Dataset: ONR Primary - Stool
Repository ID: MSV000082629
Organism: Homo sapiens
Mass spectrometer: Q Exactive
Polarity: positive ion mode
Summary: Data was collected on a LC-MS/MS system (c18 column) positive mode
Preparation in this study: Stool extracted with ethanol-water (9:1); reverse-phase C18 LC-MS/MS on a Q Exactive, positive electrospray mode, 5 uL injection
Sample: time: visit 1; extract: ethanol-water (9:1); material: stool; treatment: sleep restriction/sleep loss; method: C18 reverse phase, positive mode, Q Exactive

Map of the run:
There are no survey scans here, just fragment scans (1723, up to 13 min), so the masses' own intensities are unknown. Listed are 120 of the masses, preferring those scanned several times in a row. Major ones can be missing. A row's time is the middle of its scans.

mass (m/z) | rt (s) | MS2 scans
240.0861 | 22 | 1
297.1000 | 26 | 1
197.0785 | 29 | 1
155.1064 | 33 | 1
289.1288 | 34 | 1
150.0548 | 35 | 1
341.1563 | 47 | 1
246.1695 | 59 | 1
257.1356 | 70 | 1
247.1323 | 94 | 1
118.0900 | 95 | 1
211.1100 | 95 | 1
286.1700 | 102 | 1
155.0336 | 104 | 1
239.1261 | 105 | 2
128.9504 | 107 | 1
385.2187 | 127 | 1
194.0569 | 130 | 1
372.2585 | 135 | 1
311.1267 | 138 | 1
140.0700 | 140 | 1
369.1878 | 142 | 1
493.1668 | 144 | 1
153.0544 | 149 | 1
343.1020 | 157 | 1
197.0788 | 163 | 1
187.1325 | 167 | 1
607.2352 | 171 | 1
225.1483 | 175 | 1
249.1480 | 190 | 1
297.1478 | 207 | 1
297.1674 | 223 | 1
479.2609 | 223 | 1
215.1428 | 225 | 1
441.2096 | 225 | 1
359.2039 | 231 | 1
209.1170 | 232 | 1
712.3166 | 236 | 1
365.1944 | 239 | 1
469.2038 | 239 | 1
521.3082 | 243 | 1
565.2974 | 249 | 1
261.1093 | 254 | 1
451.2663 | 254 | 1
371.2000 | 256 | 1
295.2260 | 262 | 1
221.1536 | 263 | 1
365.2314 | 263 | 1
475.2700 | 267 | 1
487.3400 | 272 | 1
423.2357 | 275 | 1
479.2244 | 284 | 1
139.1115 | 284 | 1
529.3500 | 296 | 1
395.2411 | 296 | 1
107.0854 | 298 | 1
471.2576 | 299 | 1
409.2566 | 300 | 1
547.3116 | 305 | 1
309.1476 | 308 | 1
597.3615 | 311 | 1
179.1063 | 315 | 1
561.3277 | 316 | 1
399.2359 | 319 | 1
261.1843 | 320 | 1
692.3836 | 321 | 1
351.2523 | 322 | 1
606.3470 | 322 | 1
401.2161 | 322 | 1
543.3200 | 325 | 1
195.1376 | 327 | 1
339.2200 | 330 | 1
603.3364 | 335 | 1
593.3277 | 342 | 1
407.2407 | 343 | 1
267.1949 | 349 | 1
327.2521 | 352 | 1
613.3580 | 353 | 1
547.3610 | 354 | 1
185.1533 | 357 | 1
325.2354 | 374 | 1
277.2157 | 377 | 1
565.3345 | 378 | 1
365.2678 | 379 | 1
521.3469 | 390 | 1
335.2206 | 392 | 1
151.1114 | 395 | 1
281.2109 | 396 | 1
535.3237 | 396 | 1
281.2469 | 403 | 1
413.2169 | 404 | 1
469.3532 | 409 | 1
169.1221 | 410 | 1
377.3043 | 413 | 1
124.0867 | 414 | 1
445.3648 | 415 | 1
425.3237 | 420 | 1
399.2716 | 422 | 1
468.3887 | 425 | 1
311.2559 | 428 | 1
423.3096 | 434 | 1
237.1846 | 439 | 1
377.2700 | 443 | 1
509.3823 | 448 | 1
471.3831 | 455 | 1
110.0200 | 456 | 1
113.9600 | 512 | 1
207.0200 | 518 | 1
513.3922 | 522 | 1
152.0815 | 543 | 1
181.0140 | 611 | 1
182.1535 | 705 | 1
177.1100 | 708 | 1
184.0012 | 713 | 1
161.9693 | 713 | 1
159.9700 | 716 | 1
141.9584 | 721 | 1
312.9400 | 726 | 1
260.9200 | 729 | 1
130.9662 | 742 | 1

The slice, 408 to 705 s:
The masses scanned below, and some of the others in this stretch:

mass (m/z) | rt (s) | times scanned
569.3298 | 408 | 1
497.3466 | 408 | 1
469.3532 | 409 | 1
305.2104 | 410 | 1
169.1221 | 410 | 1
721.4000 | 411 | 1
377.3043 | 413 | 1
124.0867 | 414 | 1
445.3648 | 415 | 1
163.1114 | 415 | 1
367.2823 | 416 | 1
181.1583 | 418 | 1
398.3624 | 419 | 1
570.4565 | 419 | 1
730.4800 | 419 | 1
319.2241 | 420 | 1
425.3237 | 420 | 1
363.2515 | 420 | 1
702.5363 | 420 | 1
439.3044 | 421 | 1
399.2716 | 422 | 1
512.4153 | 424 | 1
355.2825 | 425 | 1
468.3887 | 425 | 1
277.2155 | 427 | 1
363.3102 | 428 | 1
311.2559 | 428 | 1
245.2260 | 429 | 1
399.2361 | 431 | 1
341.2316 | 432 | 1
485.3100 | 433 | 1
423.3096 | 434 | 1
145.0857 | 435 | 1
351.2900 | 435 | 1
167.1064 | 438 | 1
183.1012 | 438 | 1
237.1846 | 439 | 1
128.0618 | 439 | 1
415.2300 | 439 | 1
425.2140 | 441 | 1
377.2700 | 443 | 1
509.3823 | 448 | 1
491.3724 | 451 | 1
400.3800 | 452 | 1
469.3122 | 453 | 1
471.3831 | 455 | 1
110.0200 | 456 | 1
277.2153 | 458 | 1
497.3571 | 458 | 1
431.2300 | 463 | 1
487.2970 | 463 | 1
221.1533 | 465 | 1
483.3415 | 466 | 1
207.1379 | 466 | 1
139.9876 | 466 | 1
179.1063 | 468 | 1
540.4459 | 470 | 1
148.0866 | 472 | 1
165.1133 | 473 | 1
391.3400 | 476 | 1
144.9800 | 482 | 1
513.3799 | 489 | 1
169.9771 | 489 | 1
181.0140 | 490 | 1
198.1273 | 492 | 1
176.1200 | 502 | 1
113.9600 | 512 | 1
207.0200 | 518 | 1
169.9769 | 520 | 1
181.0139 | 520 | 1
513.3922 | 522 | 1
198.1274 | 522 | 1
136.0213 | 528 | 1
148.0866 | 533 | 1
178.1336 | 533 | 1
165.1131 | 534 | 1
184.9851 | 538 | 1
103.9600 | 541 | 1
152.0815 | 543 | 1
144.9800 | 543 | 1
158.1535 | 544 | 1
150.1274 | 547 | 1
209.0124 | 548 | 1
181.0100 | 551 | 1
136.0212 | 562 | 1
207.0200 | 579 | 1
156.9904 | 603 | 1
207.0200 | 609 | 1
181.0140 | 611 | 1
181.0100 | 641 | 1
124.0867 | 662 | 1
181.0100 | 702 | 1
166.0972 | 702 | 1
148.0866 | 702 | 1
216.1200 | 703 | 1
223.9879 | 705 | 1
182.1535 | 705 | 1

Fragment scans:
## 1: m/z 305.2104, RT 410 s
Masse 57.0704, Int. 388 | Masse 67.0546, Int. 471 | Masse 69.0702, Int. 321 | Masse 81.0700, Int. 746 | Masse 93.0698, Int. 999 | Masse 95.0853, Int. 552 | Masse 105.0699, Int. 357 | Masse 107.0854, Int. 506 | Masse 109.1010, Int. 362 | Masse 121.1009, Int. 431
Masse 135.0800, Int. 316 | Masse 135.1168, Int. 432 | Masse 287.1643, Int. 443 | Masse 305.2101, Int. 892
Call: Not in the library, but it fragments like FA 18:4 offset by +27.9949 = +CO. That gives C19H28O3 ([M+H]+). The link is tentative.
Peaks:
- 57.0704 C4H9+
- 67.0546 C5H7+
- 69.0702 C5H9+
- 81.0700 C6H9+
- 93.0698 C7H9+
- 95.0853 C7H11+
- 105.0699 C8H9+
- 107.0854 C8H11+ loss of C11H18O3
- 109.1010 C8H13+ loss of C11H16O3
- 135.1168 C10H15+ loss of C9H14O3
- 305.2101 precursor

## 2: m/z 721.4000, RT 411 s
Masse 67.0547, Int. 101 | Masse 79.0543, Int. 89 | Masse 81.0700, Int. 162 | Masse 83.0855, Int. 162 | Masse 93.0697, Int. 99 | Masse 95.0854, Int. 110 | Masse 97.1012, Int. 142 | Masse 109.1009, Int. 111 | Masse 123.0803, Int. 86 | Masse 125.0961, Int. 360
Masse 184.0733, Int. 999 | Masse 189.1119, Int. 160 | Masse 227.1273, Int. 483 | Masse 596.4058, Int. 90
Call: Small ions: 109.1009 C8H13+, 97.1012 C7H13+, 95.0854 C7H11+, 93.0697 C7H9+, 83.0855 C6H11+, 81.0700 C6H9+, 79.0543 C6H7+, 67.0547 C5H7+.

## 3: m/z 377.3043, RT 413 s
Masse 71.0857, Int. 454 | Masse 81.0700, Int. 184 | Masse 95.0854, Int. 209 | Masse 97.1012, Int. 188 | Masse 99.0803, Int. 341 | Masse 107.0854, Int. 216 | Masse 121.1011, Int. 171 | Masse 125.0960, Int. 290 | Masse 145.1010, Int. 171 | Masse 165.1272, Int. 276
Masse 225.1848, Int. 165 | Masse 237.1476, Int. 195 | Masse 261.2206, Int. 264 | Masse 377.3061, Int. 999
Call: The ion is C24H41O3+. (p = 0.96).
Peaks:
- 71.0857 C5H11+
- 81.0700 C6H9+
- 95.0854 C7H11+
- 97.1012 C7H13+
- 99.0803 C6H11O+
- 107.0854 C8H11+
- 145.1010 C11H13+
- 165.1272 C11H17O+
- 225.1848 C14H25O2+ loss of C10H16O
- 237.1476 C14H21O3+ loss of C10H20
- 261.2206 C18H29O+ loss of C6H12O2
- 377.3061 precursor

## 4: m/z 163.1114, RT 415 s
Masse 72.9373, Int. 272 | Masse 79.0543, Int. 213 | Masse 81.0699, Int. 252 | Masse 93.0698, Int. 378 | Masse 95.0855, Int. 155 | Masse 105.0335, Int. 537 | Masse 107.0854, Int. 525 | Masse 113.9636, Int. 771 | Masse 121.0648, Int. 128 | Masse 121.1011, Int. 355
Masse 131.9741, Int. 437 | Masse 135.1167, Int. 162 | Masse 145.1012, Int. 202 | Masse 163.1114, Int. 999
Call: The ion is C11H15O+. (p = 1.00).
Peaks:
- 79.0543 C6H7+ loss of C5H8O
- 81.0699 C6H9+ loss of C5H6O
- 93.0698 C7H9+ loss of C4H6O
- 95.0855 C7H11+ loss of C4H4O
- 105.0335 C7H5O+ loss of C4H10
- 107.0854 C8H11+ loss of C3H4O
- 121.0648 C8H9O+ loss of C3H6
- 135.1167 C10H15+ loss of CO
- 145.1012 C11H13+ loss of H2O
- 163.1114 precursor

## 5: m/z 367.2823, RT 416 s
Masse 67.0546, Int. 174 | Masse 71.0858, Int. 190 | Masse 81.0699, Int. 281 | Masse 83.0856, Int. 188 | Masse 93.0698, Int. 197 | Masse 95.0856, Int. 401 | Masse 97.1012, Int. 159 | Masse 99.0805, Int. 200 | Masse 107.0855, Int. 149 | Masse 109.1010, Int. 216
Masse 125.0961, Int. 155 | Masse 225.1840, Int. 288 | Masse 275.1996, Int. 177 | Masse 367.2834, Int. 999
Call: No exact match. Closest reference: FA 18:2;O ([M+H-H2O]+ 279.2319), shifted by +88.0524 (+C4H8O2). That gives C22H39O4+. Treat the relationship as a lead only.
Peaks:
- 67.0546 C5H7+
- 71.0858 C5H11+
- 81.0699 C6H9+
- 83.0856 C6H11+
- 93.0698 C7H9+
- 95.0856 C7H11+
- 97.1012 C7H13+
- 99.0805 C6H11O+
- 107.0855 C8H11+
- 109.1010 C8H13+
- 225.1840 C14H25O2+ loss of C8H14O2
- 367.2834 precursor

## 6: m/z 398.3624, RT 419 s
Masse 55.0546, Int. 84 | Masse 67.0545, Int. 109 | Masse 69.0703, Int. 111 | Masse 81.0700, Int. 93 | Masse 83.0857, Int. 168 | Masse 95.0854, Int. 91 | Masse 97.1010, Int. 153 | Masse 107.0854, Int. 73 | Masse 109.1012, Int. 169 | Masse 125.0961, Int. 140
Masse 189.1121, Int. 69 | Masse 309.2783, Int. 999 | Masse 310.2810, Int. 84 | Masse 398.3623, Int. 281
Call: The ion is C24H48NO3+. (p = 1.00). Likely class: Fatty Acyls.
Chance of each structure for C24H48NO3 [M]+:
- CCCCCCCCC=CCCCCCCCC(=O)OCC[N+](C)(C)CCO: 46%
- something else: 54%
Peaks:
- 55.0546 C4H7+
- 67.0545 C5H7+
- 69.0703 C5H9+
- 81.0700 C6H9+
- 83.0857 C6H11+
- 95.0854 C7H11+
- 97.1010 C7H13+
- 107.0854 C8H11+
- 109.1012 C8H13+
- 309.2783 C20H37O2+ loss of C4H11NO
- 398.3623 precursor

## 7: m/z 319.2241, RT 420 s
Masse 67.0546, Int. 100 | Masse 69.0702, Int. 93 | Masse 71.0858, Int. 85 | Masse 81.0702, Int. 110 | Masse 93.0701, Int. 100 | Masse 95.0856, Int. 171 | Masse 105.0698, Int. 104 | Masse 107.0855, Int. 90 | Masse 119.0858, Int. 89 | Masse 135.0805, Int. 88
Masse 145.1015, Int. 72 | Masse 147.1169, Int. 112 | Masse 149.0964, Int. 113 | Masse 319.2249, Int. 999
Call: The ion is C18H32NaO3+. This ion alone may not settle the call. (p = 0.90).
Peaks:
- 67.0546 C5H7+
- 69.0702 C5H9+
- 71.0858 C5H11+
- 81.0702 C6H9+
- 93.0701 C7H9+
- 95.0856 C7H11+
- 105.0698 C8H9+
- 107.0855 C8H11+
- 119.0858 C9H11+
- 145.1015 C11H13+
- 147.1169 C11H15+
- 149.0964 C10H13O+
- 319.2249 precursor

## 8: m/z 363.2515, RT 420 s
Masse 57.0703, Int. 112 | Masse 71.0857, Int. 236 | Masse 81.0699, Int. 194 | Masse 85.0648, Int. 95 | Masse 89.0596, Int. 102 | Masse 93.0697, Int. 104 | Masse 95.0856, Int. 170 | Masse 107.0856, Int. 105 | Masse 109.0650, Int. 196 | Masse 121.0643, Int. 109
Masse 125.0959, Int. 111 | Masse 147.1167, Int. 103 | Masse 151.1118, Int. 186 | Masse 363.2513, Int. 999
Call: Best ion formula, uncertain: C22H35O4+. (p = 0.76).
Peaks:
- 57.0703 C4H9+
- 71.0857 C5H11+
- 81.0699 C6H9+
- 85.0648 C5H9O+
- 93.0697 C7H9+
- 95.0856 C7H11+
- 107.0856 C8H11+
- 109.0650 C7H9O+
- 121.0643 C8H9O+
- 147.1167 C11H15+
- 151.1118 C10H15O+
- 363.2513 precursor

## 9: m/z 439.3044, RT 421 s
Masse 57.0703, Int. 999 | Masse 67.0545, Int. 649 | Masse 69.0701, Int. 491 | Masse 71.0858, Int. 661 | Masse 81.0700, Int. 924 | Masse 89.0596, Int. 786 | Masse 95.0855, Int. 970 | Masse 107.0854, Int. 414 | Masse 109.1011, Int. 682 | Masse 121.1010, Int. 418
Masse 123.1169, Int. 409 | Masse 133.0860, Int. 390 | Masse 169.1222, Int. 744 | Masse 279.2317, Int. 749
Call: C25H43O6+; most likely C25H42O6 as [M+H]+. No structure assigned. This scan alone may not settle the call. (p = 0.72).
Peaks:
- 57.0703 C4H9+
- 67.0545 C5H7+
- 69.0701 C5H9+
- 71.0858 C5H11+
- 81.0700 C6H9+
- 95.0855 C7H11+
- 107.0854 C8H11+
- 109.1011 C8H13+
- 123.1169 C9H15+
- 169.1222 C10H17O2+
- 279.2317 C18H31O2+ loss of C7H12O4

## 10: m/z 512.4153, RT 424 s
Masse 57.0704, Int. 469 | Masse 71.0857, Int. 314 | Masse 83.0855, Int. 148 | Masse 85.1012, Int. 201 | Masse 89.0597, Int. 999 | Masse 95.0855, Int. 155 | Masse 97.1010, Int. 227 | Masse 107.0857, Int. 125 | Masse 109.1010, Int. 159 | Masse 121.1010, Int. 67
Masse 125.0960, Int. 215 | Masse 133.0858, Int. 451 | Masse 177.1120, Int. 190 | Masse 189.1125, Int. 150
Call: C26H58NO8+; most likely C26H54O8 as [M+NH4]+. No structure assigned. (p = 0.93).
Chance of each structure for C26H54O8 [M+NH4]+:
- Dodecylheptaglycol, CCCCCCCCCCCCOCCOCCOCCOCCOCCOCCOCCO: 53%
- something else: 47%
Peaks:
- 57.0704 C4H9+
- 71.0857 C5H11+
- 83.0855 C6H11+
- 85.1012 C6H13+
- 89.0597 C4H9O2+
- 95.0855 C7H11+
- 97.1010 C7H13+
- 107.0857 C8H11+
- 109.1010 C8H13+
- 133.0858 C6H13O3+
- 177.1120 C8H17O4+
- 189.1125 C9H17O4+

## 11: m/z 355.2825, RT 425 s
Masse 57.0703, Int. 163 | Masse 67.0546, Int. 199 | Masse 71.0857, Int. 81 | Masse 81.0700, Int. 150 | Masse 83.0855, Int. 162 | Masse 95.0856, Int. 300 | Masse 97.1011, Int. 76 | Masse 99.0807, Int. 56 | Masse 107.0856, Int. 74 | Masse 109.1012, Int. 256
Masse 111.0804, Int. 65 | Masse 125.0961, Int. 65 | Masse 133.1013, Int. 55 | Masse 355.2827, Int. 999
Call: C21H39O4+; most likely C21H38O4 as [M+H]+. No structure assigned. (p = 0.85).
Peaks:
- 57.0703 C4H9+
- 67.0546 C5H7+
- 71.0857 C5H11+
- 81.0700 C6H9+
- 83.0855 C6H11+
- 95.0856 C7H11+
- 97.1011 C7H13+
- 99.0807 C6H11O+
- 107.0856 C8H11+
- 109.1012 C8H13+
- 111.0804 C7H11O+
- 133.1013 C10H13+
- 355.2827 precursor

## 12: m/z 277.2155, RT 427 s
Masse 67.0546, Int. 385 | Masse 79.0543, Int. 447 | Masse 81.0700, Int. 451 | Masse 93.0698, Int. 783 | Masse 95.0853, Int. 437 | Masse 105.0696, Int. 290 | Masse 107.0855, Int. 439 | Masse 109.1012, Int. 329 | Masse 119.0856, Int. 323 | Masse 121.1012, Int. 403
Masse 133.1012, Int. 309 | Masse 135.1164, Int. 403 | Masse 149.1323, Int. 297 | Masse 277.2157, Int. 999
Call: [M+H-H2O]+ of FA 18:3;O, C18H30O3; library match, given at the level the spectrum supports.
Peaks:
- 67.0546 C5H7+
- 79.0543 C6H7+ loss of C12H22O2
- 81.0700 C6H9+ loss of C12H20O2
- 93.0698 C7H9+ loss of C11H20O2
- 95.0853 C7H11+ loss of C11H18O2
- 105.0696 C8H9+ loss of C10H20O2
- 107.0855 C8H11+ loss of C10H18O2
- 109.1012 C8H13+ loss of C10H16O2
- 119.0856 C9H11+ loss of C9H18O2
- 133.1012 C10H13+ loss of C8H16O2
- 135.1164 C10H15+ loss of C8H14O2
- 149.1323 C11H17+ loss of C7H12O2
- 277.2157 precursor

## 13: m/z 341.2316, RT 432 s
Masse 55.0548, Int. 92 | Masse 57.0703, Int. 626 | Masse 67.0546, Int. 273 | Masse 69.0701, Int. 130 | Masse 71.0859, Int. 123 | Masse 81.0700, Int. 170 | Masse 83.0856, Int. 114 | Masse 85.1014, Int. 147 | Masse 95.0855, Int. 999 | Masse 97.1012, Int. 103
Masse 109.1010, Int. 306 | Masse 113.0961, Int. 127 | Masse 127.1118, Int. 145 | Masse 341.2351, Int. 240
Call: Best ion formula, uncertain: C19H33O5+. (p = 0.51).
Peaks:
- 55.0548 C4H7+
- 57.0703 C4H9+
- 67.0546 C5H7+
- 69.0701 C5H9+
- 71.0859 C5H11+
- 81.0700 C6H9+
- 83.0856 C6H11+
- 85.1014 C6H13+
- 95.0855 C7H11+
- 97.1012 C7H13+
- 109.1010 C8H13+
- 113.0961 C7H13O+
- 127.1118 C8H15O+
- 341.2351 precursor

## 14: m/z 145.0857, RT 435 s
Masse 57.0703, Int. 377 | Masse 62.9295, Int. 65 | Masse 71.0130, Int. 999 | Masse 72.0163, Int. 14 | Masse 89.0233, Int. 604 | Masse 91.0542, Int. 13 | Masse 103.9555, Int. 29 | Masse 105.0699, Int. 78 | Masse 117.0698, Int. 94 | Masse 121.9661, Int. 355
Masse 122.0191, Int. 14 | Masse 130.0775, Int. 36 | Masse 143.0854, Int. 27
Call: C7H13O3+; most likely C7H12O3 as [M+H]+. No structure assigned. (p = 0.99).
Chance of each structure for C7H12O3 [M+H]+:
- butyl 3-oxopropanoate, CCCCOC(=O)CC=O: 45%
- something else: 55%
Peaks:
- 57.0703 C4H9+ loss of C3H4O3
- 71.0130 C3H3O2+ loss of C4H10O
- 89.0233 C3H5O3+ loss of C4H8

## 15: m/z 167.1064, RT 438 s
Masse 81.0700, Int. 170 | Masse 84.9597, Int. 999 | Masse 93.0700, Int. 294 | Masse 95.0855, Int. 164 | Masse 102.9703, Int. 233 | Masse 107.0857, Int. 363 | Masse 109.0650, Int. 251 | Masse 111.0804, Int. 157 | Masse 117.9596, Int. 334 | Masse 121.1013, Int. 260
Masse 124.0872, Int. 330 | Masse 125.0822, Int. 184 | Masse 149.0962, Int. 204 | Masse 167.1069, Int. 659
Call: The ion is C10H15O2+.

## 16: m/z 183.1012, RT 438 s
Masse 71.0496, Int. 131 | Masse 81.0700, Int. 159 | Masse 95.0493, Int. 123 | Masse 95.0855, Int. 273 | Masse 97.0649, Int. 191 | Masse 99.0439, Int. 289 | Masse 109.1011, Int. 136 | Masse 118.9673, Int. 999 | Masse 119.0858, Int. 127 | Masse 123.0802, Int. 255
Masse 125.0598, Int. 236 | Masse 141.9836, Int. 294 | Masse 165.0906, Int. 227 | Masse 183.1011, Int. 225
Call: The ion is C10H15O3+. (p = 0.93).
Peaks:
- 71.0496 C4H7O+ loss of C6H8O2
- 81.0700 C6H9+ loss of C4H6O3
- 95.0493 C6H7O+ loss of C4H8O2
- 95.0855 C7H11+ loss of C3H4O3
- 97.0649 C6H9O+ loss of C4H6O2
- 99.0439 C5H7O2+ loss of C5H8O
- 109.1011 C8H13+ loss of C2H2O3
- 119.0858 C9H11+ loss of CH2O2 + H2O
- 125.0598 C7H9O2+ loss of C3H6O
- 165.0906 C10H13O2+ loss of H2O
- 183.1011 precursor

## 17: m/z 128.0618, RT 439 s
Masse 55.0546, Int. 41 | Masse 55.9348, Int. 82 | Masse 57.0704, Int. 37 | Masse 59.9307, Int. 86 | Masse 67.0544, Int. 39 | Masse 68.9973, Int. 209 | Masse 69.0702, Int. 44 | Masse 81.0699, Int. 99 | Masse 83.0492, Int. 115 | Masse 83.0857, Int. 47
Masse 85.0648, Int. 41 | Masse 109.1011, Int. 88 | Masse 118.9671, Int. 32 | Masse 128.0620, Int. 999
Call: Small ions: 67.0544 C5H7+.

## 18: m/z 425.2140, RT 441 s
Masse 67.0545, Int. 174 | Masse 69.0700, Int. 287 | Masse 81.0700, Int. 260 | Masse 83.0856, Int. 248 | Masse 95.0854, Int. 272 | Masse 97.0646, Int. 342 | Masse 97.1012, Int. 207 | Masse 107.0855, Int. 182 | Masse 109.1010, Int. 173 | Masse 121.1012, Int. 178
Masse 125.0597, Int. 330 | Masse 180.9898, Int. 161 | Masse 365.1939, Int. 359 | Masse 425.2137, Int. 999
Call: C20H34NaO8+; most likely C20H34O8 as [M+Na]+. No structure assigned. (p = 0.87).
Peaks:
- 67.0545 C5H7+
- 69.0700 C5H9+
- 81.0700 C6H9+
- 83.0856 C6H11+
- 95.0854 C7H11+
- 97.0646 C6H9O+
- 97.1012 C7H13+
- 107.0855 C8H11+
- 109.1010 C8H13+
- 125.0597 C7H9O2+
- 365.1939 C18H30NaO6+ loss of C2H4O2
- 425.2137 precursor

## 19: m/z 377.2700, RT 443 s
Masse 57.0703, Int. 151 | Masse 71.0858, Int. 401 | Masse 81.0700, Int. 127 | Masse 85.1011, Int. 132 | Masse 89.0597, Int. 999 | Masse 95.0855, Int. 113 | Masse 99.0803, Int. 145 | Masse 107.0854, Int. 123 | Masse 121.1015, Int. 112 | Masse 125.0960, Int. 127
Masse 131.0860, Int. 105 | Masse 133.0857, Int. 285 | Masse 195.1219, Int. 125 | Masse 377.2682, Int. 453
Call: Small ions: 133.0857 C6H13O3+, 131.0860 C10H11+, 107.0854 C8H11+, 99.0803 C6H11O+, 95.0855 C7H11+, 89.0597 C4H9O2+, 85.1011 C6H13+, 81.0700 C6H9+, 71.0858 C5H11+, 57.0703 C4H9+.

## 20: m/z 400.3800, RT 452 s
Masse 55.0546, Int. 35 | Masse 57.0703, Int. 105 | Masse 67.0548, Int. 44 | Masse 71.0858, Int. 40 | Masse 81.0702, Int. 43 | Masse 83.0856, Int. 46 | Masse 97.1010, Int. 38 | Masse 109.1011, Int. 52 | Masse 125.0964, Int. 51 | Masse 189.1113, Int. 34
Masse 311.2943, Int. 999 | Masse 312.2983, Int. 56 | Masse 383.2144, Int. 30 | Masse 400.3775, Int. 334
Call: Small ions: 109.1011 C8H13+, 57.0703 C4H9+.

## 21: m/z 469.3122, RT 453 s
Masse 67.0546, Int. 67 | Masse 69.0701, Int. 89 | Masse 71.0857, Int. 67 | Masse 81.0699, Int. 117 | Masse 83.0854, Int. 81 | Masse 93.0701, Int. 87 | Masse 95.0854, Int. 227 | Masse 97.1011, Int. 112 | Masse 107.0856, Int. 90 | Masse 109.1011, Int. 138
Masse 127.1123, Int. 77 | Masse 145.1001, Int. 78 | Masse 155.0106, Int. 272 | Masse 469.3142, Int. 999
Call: Formula candidates: C24H46NaO7+ 0.08. Small ions: 109.1011 C8H13+, 107.0856 C8H11+, 97.1011 C7H13+, 95.0854 C7H11+, 93.0701 C7H9+, 83.0854 C6H11+, 81.0699 C6H9+, 71.0857 C5H11+, 69.0701 C5H9+, 67.0546 C5H7+.

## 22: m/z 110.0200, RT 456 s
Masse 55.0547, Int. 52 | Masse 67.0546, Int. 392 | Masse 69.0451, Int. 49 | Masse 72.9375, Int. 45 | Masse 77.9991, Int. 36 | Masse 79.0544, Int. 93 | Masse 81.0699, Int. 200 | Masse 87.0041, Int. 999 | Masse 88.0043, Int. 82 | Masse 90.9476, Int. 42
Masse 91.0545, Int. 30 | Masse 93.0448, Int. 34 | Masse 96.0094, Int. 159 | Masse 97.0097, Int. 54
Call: Unassigned.

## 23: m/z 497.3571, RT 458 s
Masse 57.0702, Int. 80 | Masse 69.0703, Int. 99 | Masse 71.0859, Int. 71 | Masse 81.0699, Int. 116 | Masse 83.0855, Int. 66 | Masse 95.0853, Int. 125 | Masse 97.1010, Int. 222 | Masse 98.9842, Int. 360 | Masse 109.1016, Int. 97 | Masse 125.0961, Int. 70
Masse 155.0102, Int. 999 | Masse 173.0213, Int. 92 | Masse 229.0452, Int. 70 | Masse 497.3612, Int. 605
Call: Best ion formula, uncertain: C25H54O7P+. (p = 0.67).
Chance of each structure for C25H53O7P [M+H]+:
- CCCCCCCCCCCCCCCCCCCCC(O)COCC(O)COP(=O)(O)O (in silico): 11%
- CCCCCCCCCCCCCCCCCCCCC(O)COP(=O)(O)OCC(O)CO (in silico): 3%
- something else: 86%
Peaks:
- 57.0702 C4H9+
- 69.0703 C5H9+
- 71.0859 C5H11+
- 81.0699 C6H9+
- 83.0855 C6H11+
- 95.0853 C7H11+
- 97.1010 C7H13+
- 98.9842 H4O4P+
- 109.1016 C8H13+
- 155.0102 C3H8O5P+
- 173.0213 C3H10O6P+
- 497.3612 precursor

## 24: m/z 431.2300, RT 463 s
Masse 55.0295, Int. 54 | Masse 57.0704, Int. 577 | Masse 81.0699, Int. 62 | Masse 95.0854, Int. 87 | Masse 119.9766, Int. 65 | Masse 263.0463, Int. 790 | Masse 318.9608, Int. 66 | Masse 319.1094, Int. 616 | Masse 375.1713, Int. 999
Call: Small ions: 95.0854 C7H11+, 81.0699 C6H9+, 55.0295 C2H3N2+.

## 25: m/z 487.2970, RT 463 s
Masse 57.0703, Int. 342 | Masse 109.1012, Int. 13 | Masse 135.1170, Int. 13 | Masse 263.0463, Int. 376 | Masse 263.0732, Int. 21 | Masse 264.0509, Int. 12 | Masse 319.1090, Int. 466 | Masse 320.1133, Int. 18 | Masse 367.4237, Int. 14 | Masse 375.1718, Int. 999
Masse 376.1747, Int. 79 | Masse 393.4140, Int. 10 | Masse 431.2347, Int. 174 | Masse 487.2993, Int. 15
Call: [M+H]+ of C29H43O4P; best candidate, uncertain: CC(C)(C)c1cc2c(c(C(C)(C)C)c1)OP(=O)(O)Oc1c(cc(C(C)(C)C)cc1C(C)(C)C)C2. (p = 0.53).
Chance of each structure for C29H43O4P [M+H]+:
- CC(C)(C)c1cc2c(c(C(C)(C)C)c1)OP(=O)(O)Oc1c(cc(C(C)(C)C)cc1C(C)(C)C)C2: 53%
- CC(C)(C)c1ccc2c(C(C)(C)C)c1Cc1c(C(C)(C)C)ccc(c1C(C)(C)C)OP(=O)(O)O2: 4%
- COP1(=O)Oc2c(cc(C(C)(C)C)cc2C(C)(C)C)-c2cc(C(C)(C)C)cc(C(C)(C)C)c2O1: 4%
- CC(C)(C)c1cc2c(c(C(C)(C)C)c1)Cc1c(cc(C(C)(C)C)cc1C(C)(C)C)OP(=O)(O)O2: 4%
- something else: 35%
Peaks:
- 57.0703 C4H9+
- 263.0463 C13H12O4P+
- 319.1090 C17H20O4P+ loss of C12H24
- 375.1718 C21H28O4P+ loss of C8H16
- 431.2347 C25H36O4P+ loss of C4H8
- 487.2993 precursor

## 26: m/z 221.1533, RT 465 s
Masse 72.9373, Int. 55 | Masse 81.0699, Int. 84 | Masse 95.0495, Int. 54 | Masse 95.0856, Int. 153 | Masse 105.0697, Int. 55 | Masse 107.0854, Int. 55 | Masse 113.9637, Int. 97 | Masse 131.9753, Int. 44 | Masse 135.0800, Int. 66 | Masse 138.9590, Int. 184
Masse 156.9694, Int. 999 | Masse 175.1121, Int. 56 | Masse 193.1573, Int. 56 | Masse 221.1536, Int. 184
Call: Best ion formula, uncertain: C14H21O2+. Some main peaks are unassigned, so the spectrum may be mixed.

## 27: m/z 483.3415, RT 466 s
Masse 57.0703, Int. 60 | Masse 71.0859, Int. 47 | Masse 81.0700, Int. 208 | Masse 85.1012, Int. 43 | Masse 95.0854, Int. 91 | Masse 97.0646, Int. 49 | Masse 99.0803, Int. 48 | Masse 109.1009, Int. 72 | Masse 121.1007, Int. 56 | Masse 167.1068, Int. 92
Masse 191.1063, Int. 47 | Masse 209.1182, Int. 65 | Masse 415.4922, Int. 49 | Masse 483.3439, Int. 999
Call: Best ion formula, uncertain: C26H47N2O6+. The call may need more than this one scan. (p = 0.63).
Chance of each structure for C26H43NO6 [M+NH4]+:
- glycohyocholic acid, CC(CCC(=O)NCC(=O)O)C1CCC2C3C(O)C(O)C4CC(O)CCC4(C)C3CCC12C: 8%
- CC(CCC(=O)NCC(=O)O)C1CCC2C3(O)CCC4CC(O)CCC4(C)C3CC(O)C12C: 4%
- glycocholic acid, CC(CCC(=O)NCC(=O)O)C1CCC2C3C(O)CC4CC(O)CCC4(C)C3CC(O)C12C: 3%
- something else: 85%
Peaks:
- 57.0703 C4H9+
- 71.0859 C5H11+
- 81.0700 C6H9+
- 85.1012 C6H13+
- 95.0854 C7H11+
- 97.0646 C6H9O+
- 99.0803 C6H11O+
- 109.1009 C8H13+
- 167.1068 C10H15O2+
- 191.1063 C12H15O2+
- 483.3439 precursor

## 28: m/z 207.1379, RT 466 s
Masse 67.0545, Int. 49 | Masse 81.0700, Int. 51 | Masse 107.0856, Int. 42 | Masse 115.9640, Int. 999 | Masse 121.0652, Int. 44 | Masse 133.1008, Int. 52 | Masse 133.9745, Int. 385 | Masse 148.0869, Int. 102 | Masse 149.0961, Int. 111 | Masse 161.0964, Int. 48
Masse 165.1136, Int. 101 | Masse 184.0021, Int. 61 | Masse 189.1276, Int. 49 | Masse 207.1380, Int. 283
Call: Best ion formula, uncertain: C13H19O2+. This scan alone may not settle the call. Some main peaks are unassigned, so the spectrum may be mixed.

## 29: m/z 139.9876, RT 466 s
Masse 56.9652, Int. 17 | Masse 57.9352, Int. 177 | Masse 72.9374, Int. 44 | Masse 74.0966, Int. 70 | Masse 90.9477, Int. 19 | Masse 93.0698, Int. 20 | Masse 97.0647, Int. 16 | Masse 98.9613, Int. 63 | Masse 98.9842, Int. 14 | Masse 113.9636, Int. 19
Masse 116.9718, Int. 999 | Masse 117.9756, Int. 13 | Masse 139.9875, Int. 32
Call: Likely inorganic or metal-containing ion. This scan alone may not settle the call. (p = 0.78)

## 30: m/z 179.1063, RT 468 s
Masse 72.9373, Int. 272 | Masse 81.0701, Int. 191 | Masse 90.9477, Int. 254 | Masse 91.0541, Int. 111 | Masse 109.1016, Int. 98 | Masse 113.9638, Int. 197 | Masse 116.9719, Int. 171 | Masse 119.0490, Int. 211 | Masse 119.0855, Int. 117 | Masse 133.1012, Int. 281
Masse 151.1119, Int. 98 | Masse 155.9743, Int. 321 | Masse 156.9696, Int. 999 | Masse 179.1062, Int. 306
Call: The ion is C11H15O2+.

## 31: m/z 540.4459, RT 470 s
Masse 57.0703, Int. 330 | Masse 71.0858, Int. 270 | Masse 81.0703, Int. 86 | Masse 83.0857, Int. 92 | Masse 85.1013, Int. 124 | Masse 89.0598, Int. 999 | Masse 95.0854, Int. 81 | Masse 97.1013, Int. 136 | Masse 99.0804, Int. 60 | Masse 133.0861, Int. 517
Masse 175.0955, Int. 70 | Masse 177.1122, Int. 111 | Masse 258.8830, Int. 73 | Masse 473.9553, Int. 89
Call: Tentatively CCCCCCCCCCCCCCOCCOCCOCCOCCOCCOCCOCCO or a related isomer (C28H58O8, [M+NH4]+). (p = 0.59).
Peaks:
- 57.0703 C4H9+
- 71.0858 C5H11+
- 81.0703 C6H9+
- 83.0857 C6H11+
- 85.1013 C6H13+
- 95.0854 C7H11+
- 97.1013 C7H13+
- 99.0804 C6H11O+
- 175.0955 C8H15O4+

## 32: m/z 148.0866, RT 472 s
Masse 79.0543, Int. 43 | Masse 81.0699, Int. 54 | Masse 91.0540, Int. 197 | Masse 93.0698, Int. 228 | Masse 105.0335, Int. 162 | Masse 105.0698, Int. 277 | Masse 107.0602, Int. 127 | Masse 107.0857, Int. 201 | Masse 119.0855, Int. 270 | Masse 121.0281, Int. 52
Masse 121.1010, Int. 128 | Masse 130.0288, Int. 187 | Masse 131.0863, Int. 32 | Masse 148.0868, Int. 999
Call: Best ion formula, uncertain: C8H10N3+.

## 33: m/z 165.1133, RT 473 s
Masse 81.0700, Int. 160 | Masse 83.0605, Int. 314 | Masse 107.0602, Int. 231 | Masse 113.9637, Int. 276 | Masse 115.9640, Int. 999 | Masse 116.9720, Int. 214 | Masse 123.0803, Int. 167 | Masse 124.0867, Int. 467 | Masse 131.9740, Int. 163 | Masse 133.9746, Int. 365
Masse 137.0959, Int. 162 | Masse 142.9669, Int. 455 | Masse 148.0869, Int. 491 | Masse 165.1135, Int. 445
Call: Best ion formula, uncertain: C8H13N4+.

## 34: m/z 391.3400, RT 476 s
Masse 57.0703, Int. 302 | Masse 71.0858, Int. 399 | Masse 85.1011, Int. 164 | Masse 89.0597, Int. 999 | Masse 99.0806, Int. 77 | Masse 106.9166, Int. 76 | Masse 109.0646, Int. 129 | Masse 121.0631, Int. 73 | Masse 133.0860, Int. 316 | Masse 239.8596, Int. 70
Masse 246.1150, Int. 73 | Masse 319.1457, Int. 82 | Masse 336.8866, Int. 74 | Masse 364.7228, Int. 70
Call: Tentatively 2-[2-[2-(2-tetradecoxyethoxy)ethoxy]ethoxy]ethanol, CCCCCCCCCCCCCCOCCOCCOCCOCCO or a related isomer (C22H46O5, [M+H]+). (p = 0.61).
Peaks:
- 57.0703 C4H9+
- 71.0858 C5H11+
- 85.1011 C6H13+
- 99.0806 C6H11O+
- 109.0646 C7H9O+

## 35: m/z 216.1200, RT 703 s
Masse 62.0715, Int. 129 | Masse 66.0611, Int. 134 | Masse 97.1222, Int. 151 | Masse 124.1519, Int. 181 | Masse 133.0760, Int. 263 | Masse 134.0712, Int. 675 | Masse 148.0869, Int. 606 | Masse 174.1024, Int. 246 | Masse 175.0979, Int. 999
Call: Small ions: 148.0869 C8H10N3+, 134.0712 C7H8N3+, 133.0760 C8H9N2+.

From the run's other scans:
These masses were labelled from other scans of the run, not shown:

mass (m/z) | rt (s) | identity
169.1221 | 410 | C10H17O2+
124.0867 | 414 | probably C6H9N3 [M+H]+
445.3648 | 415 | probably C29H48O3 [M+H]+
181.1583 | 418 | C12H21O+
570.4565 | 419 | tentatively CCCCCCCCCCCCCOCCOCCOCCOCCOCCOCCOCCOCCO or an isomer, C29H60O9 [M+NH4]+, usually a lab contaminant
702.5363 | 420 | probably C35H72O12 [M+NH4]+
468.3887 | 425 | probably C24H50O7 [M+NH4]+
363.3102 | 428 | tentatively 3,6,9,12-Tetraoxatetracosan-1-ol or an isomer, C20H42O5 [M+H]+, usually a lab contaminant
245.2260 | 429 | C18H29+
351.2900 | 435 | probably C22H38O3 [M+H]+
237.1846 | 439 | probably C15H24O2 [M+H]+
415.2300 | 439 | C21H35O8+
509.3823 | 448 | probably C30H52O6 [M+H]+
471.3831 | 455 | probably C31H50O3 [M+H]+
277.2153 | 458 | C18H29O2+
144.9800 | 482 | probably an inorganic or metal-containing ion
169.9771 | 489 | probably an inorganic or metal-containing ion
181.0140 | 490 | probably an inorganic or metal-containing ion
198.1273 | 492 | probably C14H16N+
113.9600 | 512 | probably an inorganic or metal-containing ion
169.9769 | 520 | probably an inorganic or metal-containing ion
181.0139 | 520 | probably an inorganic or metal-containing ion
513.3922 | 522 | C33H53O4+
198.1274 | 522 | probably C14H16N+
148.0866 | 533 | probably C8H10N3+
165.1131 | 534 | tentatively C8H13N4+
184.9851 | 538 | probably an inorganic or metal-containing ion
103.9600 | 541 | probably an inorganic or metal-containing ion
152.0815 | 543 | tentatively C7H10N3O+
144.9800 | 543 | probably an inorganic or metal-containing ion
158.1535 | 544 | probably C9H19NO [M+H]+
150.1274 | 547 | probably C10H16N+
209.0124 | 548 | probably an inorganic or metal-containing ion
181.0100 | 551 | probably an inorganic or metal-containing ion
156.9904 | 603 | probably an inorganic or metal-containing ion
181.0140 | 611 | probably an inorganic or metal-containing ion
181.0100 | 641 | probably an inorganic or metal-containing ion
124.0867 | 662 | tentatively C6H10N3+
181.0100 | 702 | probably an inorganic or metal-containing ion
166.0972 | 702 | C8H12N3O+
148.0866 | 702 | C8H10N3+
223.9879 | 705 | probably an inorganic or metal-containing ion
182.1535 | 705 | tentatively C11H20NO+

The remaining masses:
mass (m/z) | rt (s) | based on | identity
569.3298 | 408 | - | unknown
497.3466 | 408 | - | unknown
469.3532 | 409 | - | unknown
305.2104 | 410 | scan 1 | probably C19H28O3 [M+H]+
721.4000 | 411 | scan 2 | unknown
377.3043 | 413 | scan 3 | C24H41O3+
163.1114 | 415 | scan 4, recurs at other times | C11H15O+ (perhaps background, or a peak's tail)
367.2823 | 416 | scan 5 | C22H39O4+
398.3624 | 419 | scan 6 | C24H48NO3+
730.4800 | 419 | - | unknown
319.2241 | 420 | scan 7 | probably C18H32NaO3+
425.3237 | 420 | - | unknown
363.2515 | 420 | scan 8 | tentatively C22H35O4+
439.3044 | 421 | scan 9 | probably C25H42O6 [M+H]+
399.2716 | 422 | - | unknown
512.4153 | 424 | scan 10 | probably C26H54O8 [M+NH4]+
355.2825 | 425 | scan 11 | probably C21H38O4 [M+H]+
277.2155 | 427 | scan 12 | putatively FA 18:3;O, C18H30O3 [M+H-H2O]+
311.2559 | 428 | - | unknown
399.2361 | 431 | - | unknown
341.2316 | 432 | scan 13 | tentatively C19H33O5+
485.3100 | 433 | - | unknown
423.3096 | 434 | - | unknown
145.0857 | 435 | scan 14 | probably C7H12O3 [M+H]+
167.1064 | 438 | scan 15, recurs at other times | probably C10H15O2+ (perhaps background, or a peak's tail)
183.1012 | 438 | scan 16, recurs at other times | C10H15O3+ (perhaps background, or a peak's tail)
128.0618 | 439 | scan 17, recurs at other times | unknown (perhaps background, or a peak's tail)
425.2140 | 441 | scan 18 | probably C20H34O8 [M+Na]+
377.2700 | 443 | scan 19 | unknown
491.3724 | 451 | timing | probably [M+H-H2O]+ of the molecule that gives 509.3823 (C30H52O6)
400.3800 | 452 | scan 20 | unknown
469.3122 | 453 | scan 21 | unknown
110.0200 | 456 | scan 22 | unknown
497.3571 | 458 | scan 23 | tentatively C25H54O7P+
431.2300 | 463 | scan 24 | unknown
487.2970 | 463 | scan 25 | tentatively CC(C)(C)c1cc2c(c(C(C)(C)C)c1)OP(=O)(O)Oc1c(cc(C(C)(C)C)cc1C(C)(C)C)C2, C29H43O4P [M+H]+, usually a lab contaminant
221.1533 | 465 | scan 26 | tentatively C14H21O2+ (the spectrum may be mixed)
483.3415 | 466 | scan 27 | tentatively C26H47N2O6+
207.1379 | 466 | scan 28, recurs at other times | tentatively C13H19O2+ (the spectrum may be mixed) (perhaps background, or a peak's tail)
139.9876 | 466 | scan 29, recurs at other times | probably an inorganic or metal-containing ion (perhaps background, or a peak's tail)
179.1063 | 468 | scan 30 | probably C11H15O2+
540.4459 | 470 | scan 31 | tentatively CCCCCCCCCCCCCCOCCOCCOCCOCCOCCOCCOCCO or an isomer, C28H58O8 [M+NH4]+, usually a lab contaminant
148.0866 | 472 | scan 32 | tentatively C8H10N3+
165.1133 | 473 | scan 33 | tentatively C8H13N4+
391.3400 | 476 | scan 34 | tentatively 2-[2-[2-(2-tetradecoxyethoxy)ethoxy]ethoxy]ethanol or an isomer, C22H46O5 [M+H]+, usually a lab contaminant
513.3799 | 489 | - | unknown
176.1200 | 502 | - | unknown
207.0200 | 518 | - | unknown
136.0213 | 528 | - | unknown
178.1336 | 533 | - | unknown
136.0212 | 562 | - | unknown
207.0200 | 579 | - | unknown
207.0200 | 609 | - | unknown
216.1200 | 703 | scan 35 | unknown

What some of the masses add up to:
- At 448 s, 2 masses probably come from one molecule, C30H52O6: 509.3823 [M+H]+ and 491.3724 [M+H-H2O]+.